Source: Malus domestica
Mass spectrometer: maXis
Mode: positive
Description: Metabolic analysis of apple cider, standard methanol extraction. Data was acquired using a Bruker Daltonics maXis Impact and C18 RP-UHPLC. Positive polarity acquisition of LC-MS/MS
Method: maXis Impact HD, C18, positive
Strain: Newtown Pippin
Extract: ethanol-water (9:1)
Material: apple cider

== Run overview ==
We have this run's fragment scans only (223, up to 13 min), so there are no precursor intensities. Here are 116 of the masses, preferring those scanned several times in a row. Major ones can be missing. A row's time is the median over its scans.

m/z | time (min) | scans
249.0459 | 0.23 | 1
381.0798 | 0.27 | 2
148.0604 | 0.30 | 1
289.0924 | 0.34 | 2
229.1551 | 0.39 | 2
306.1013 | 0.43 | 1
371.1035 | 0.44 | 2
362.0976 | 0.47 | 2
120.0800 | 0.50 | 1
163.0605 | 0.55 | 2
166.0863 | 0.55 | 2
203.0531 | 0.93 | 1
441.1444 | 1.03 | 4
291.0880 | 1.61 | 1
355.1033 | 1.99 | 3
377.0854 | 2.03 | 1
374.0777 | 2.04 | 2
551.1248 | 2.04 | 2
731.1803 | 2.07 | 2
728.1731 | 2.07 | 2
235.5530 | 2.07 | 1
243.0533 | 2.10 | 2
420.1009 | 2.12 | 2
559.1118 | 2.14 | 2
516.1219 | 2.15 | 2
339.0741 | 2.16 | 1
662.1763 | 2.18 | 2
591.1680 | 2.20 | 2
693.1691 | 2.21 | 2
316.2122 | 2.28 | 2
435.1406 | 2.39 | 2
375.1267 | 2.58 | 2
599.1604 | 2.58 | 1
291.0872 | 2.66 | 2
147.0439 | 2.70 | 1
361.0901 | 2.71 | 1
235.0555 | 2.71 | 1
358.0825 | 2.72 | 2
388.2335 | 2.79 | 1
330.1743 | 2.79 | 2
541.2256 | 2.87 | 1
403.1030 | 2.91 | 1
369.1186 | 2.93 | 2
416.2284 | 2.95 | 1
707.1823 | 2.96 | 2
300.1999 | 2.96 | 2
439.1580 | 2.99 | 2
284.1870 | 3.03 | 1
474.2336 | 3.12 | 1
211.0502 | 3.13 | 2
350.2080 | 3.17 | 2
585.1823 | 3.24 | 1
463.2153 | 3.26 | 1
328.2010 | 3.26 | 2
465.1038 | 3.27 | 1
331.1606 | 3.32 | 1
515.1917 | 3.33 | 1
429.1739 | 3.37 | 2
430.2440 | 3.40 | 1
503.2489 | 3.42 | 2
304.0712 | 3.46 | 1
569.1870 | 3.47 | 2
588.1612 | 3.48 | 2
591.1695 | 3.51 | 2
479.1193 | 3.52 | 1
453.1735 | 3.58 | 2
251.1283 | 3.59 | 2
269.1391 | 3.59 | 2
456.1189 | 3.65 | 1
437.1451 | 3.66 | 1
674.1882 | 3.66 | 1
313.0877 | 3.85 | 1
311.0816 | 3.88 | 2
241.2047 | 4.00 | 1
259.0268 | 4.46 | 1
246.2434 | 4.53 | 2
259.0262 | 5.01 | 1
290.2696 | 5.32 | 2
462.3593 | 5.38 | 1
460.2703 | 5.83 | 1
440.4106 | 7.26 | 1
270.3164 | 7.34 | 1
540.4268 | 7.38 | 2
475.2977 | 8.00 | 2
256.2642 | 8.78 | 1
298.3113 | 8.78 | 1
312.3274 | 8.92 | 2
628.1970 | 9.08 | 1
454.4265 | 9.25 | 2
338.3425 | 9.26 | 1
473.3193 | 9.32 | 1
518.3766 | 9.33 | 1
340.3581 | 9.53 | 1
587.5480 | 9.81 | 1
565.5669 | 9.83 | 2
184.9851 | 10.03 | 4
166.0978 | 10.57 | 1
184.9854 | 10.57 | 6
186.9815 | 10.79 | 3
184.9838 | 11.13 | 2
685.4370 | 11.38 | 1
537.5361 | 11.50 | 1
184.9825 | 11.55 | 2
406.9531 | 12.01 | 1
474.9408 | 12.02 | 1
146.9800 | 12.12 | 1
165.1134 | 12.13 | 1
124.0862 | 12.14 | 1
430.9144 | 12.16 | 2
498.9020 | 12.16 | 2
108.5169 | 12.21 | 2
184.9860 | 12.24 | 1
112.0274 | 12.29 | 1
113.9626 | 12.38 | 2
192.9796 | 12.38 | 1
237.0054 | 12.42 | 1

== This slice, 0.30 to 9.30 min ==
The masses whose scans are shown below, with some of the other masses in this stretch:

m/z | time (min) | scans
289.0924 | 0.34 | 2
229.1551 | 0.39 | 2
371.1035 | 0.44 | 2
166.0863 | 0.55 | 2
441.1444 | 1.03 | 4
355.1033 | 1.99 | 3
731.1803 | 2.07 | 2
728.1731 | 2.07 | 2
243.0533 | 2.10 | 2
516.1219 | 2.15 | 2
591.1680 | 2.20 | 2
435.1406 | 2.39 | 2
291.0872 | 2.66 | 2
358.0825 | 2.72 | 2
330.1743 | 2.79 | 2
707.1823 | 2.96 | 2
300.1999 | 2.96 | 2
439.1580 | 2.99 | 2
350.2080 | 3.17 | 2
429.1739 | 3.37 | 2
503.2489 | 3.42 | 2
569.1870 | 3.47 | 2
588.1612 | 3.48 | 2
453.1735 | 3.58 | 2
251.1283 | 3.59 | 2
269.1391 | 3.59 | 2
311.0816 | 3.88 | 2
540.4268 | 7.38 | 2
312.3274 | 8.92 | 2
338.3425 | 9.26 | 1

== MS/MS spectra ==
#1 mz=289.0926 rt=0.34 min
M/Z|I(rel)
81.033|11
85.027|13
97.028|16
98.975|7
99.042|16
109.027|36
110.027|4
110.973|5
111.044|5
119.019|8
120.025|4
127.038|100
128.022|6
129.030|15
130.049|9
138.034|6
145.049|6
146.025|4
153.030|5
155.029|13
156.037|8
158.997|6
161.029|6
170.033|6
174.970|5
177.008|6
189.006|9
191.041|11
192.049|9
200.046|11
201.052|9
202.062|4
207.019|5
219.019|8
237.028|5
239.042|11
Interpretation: Composition C12H17O8+; not identified further.
Assigned peaks:
m/z 81.033 C5H5O+
m/z 97.028 C5H5O2+
m/z 99.042 C5H7O2+
m/z 109.027 C6H5O2+
m/z 111.044 C6H7O2+
m/z 127.038 C6H7O3+
m/z 145.049 C6H9O4+
m/z 200.046 C12H8O3+•

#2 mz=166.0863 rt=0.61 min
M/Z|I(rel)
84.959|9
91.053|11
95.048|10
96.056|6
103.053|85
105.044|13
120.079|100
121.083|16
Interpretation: [M+H]+ of C9H11NO2: Phenylalanine, NC(Cc1ccccc1)C(=O)O.
Assigned peaks:
m/z 91.053 C7H7+ benzyl/tropylium
m/z 95.048 C6H7O+ (loss of C3H5NO)
m/z 103.053 C8H7+ (loss of CH5NO2)
m/z 120.079 C8H10N+ phenylalanine immonium
Ranked candidates for C9H11NO2 [M+H]+:
Phenylalanine, NC(Cc1ccccc1)C(=O)O (0.93)
not listed (0.07)

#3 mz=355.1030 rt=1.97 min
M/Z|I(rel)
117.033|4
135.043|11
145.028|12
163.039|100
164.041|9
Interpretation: Putatively Chlorogenic Acid (C16H18O9, [M+H]+): O=C(C=Cc1ccc(O)c(O)c1)OC1CC(O)(C(=O)O)CC(O)C1O Could also be Cryptochlorogenic acid (O=C(C=Cc1ccc(O)c(O)c1)OC1C(O)CC(O)(C(=O)O)CC1O).
Assigned peaks:
m/z 117.033 C8H5O+
m/z 135.043 C8H7O2+
m/z 145.028 C9H5O2+
m/z 163.039 C9H7O3+

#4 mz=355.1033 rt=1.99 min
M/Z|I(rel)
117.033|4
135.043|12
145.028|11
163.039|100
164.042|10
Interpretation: [M+H]+ of Chlorogenic Acid (C16H18O9); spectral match. O=C(C=Cc1ccc(O)c(O)c1)OC1CC(O)(C(=O)O)CC(O)C1O The isomer Cryptochlorogenic acid (O=C(C=Cc1ccc(O)c(O)c1)OC1C(O)CC(O)(C(=O)O)CC1O) fits about as well.
Assigned peaks:
m/z 117.033 C8H5O+
m/z 135.043 C8H7O2+
m/z 145.028 C9H5O2+
m/z 163.039 C9H7O3+

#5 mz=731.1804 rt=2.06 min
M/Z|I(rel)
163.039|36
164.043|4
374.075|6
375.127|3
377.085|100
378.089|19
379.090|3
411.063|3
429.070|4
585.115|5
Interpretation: Appears at about the same time as scan 3, and together they fit one molecule, C16H18O9, as [M+H]+ there and [2M+Na]+ here. That would make the ion C32H36NaO18+.
Assigned peaks:
m/z 163.039 C9H7O3+
m/z 585.115 C26H26NaO14+

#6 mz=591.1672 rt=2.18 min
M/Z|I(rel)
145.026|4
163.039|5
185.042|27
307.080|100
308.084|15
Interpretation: Composition C26H32NaO14+; not identified further.
Assigned peaks:
m/z 163.039 C9H7O3+

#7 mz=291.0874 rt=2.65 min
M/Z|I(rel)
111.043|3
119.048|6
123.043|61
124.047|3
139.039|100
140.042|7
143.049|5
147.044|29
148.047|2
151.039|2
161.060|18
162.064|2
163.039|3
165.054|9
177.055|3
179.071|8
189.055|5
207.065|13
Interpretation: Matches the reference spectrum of epicatechin. Formula C15H14O6, ion [M+H]+, structure Oc1cc(O)c2c(c1)OC(c1ccc(O)c(O)c1)C(O)C2. The isomer 3`,4,4`,5,7-Pentahydroxyflavan (Oc1cc(O)c2c(c1)OC(c1ccc(O)c(O)c1)CC2O) fits about as well. Belongs to Flavonoids.
Assigned peaks:
m/z 111.043 C6H7O2+
m/z 119.048 C8H7O+
m/z 123.043 C7H7O2+
m/z 139.039 C7H7O3+
m/z 143.049 C10H7O+
m/z 147.044 C9H7O2+
m/z 151.039 C8H7O3+
m/z 161.060 C10H9O2+
m/z 163.039 C9H7O3+
m/z 165.054 C9H9O3+
m/z 177.055 C10H9O3+
m/z 179.071 C10H11O3+
m/z 189.055 C11H9O3+
m/z 207.065 C11H11O4+ (loss of C4H4O2)

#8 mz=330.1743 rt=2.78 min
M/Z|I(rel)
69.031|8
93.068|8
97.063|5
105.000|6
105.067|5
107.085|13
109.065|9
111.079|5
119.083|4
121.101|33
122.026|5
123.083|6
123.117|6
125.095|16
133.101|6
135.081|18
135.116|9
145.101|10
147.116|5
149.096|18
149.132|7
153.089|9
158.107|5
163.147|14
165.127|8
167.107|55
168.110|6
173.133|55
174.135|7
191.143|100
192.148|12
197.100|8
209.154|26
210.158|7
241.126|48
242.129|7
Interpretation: Composition C16H28NO4S+; not identified further.
Assigned peaks:
m/z 97.063 C6H9O+
m/z 105.000 C3H5O2S+
m/z 107.085 C8H11+
m/z 109.065 C7H9O+
m/z 111.079 C7H11O+
m/z 121.101 C9H13+
m/z 122.026 C3H8NO2S+
m/z 123.117 C9H15+
m/z 125.095 C8H13O+
m/z 133.101 C10H13+
m/z 135.081 C9H11O+
m/z 135.116 C10H15+
m/z 145.101 C11H13+
m/z 147.116 C11H15+
m/z 149.096 C10H13O+
m/z 149.132 C11H17+
m/z 153.089 C9H13O2+
m/z 163.147 C12H19+
m/z 165.127 C11H17O+
m/z 167.107 C10H15O2+
m/z 173.133 C13H17+
m/z 191.143 C13H19O+
m/z 197.100 C11H17OS+
m/z 209.154 C13H21O2+
m/z 241.126 C13H21O2S+ (loss of C3H7NO2)

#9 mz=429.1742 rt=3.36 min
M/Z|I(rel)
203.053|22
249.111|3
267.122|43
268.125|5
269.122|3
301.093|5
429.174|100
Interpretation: Ion C18H30NaO10+, likely [M+Na]+ of C18H30O10; structure open.
Assigned peaks:
m/z 267.122 C14H19O5+
m/z 269.122 C10H21O8+
m/z 301.093 C13H17O8+
m/z 429.174 C18H30NaO10+ (precursor)
Ranked candidates for C18H30O10 [M+Na]+:
CC(CC=CCC(C)C(CC(=O)O)OC1OC(CO)C(O)C(O)C1O)C(=O)O (0.10)
not listed (0.90)

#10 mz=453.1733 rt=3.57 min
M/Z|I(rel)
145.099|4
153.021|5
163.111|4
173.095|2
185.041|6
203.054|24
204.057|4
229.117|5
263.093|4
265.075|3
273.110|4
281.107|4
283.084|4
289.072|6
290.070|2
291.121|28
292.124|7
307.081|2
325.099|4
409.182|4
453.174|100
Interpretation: Ion C20H30NaO10+, likely [M+Na]+ of C20H30O10; structure open.
Assigned peaks:
m/z 163.111 C11H15O+
m/z 173.095 C12H13O+
m/z 185.041 C6H10NaO5+
m/z 203.054 C8H11O6+
m/z 229.117 C13H18NaO2+
m/z 273.110 C14H18NaO4+
m/z 409.182 C19H30NaO8+ (loss of CO2)
m/z 453.174 C20H30NaO10+ (precursor)

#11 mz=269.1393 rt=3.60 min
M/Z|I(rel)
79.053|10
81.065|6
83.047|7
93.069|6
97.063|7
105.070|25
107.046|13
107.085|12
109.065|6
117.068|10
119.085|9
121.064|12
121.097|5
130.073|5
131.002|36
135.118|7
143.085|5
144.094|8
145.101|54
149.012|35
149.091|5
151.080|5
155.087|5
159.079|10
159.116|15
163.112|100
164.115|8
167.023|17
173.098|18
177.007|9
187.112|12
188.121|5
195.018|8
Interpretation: Ion C14H21O5+, likely [M+H]+ of C14H20O5; structure open.
Assigned peaks:
m/z 79.053 C6H7+
m/z 93.069 C7H9+
m/z 97.063 C6H9O+
m/z 105.070 C8H9+
m/z 107.085 C8H11+
m/z 109.065 C7H9O+
m/z 117.068 C9H9+
m/z 119.085 C9H11+
m/z 121.064 C8H9O+
m/z 143.085 C11H11+
m/z 145.101 C11H13+
m/z 159.079 C11H11O+
m/z 159.116 C12H15+
m/z 163.112 C11H15O+
m/z 187.112 C13H15O+

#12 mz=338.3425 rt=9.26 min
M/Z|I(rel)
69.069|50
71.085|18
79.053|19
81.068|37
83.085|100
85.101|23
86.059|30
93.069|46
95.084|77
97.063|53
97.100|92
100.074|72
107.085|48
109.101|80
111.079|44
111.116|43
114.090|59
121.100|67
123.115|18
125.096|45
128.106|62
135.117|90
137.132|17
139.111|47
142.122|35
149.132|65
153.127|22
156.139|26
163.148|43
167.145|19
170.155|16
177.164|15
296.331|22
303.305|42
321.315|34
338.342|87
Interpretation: A weak lead: FA 22:1 amide, C22H43NO, [M+H]+.
Assigned peaks:
m/z 69.069 C5H9+
m/z 71.085 C5H11+
m/z 79.053 C6H7+
m/z 81.068 C6H9+
m/z 83.085 C6H11+
m/z 85.101 C6H13+
m/z 86.059 C4H8NO+
m/z 93.069 C7H9+
m/z 95.084 C7H11+
m/z 97.100 C7H13+
m/z 100.074 C5H10NO+
m/z 107.085 C8H11+
m/z 109.101 C8H13+
m/z 111.079 C7H11O+
m/z 111.116 C8H15+
m/z 114.090 C6H12NO+
m/z 121.100 C9H13+
m/z 125.096 C8H13O+
m/z 128.106 C7H14NO+
m/z 135.117 C10H15+
m/z 137.132 C10H17+
m/z 139.111 C9H15O+
m/z 142.122 C8H16NO+
m/z 149.132 C11H17+
m/z 153.127 C10H17O+
m/z 156.139 C9H18NO+
m/z 163.148 C12H19+
m/z 177.164 C13H21+
m/z 296.331 C20H42N+ (loss of C2H2O)
m/z 303.305 C22H39+ (loss of H2O + NH3)
m/z 321.315 C22H41O+ (loss of NH3)
m/z 338.342 C22H44NO+ (precursor)

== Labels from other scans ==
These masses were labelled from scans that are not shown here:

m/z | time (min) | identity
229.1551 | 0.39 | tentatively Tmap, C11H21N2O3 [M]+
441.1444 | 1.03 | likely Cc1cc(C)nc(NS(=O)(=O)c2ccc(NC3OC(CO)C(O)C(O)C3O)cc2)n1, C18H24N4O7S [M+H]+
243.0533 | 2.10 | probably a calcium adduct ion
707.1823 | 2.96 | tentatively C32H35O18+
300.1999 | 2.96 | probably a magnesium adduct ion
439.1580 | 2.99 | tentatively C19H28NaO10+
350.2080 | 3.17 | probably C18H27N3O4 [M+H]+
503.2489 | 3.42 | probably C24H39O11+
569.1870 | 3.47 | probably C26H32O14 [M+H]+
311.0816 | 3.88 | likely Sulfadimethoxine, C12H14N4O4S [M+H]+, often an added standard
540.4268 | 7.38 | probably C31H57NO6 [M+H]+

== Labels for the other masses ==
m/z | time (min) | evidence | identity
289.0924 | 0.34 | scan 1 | C12H17O8+
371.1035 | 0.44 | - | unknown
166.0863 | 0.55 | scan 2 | Phenylalanine, C9H11NO2 [M+H]+
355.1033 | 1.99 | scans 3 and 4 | putatively Chlorogenic Acid or an isomer, C16H18O9 [M+H]+
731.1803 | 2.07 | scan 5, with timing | probably [2M+Na]+ of the molecule that gives 355.1033 (putatively Chlorogenic Acid or an isomer)
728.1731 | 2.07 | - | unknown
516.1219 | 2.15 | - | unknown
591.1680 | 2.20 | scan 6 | C26H32NaO14+
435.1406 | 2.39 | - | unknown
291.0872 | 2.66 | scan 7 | putatively epicatechin or an isomer, C15H14O6 [M+H]+
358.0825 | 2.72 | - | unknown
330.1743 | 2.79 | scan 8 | C16H28NO4S+
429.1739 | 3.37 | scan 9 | probably C18H30O10 [M+Na]+
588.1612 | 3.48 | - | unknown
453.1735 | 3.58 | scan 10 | probably C20H30O10 [M+Na]+
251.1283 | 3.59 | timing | probably [M+H-H2O]+ of the molecule that gives 269.1391 (C14H20O5)
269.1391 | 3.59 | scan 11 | probably C14H20O5 [M+H]+
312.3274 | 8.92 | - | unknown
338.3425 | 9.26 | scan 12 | tentatively FA 22:1 amide, C22H43NO [M+H]+, usually a lab contaminant

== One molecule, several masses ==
- At 1.99 min, 2 masses probably come from one molecule, putatively Chlorogenic Acid or an isomer (C16H18O9): 355.1033 [M+H]+ and 731.1803 [2M+Na]+.
- At 3.59 min, 2 masses probably come from one molecule, C14H20O5: 269.1391 [M+H]+ and 251.1283 [M+H-H2O]+.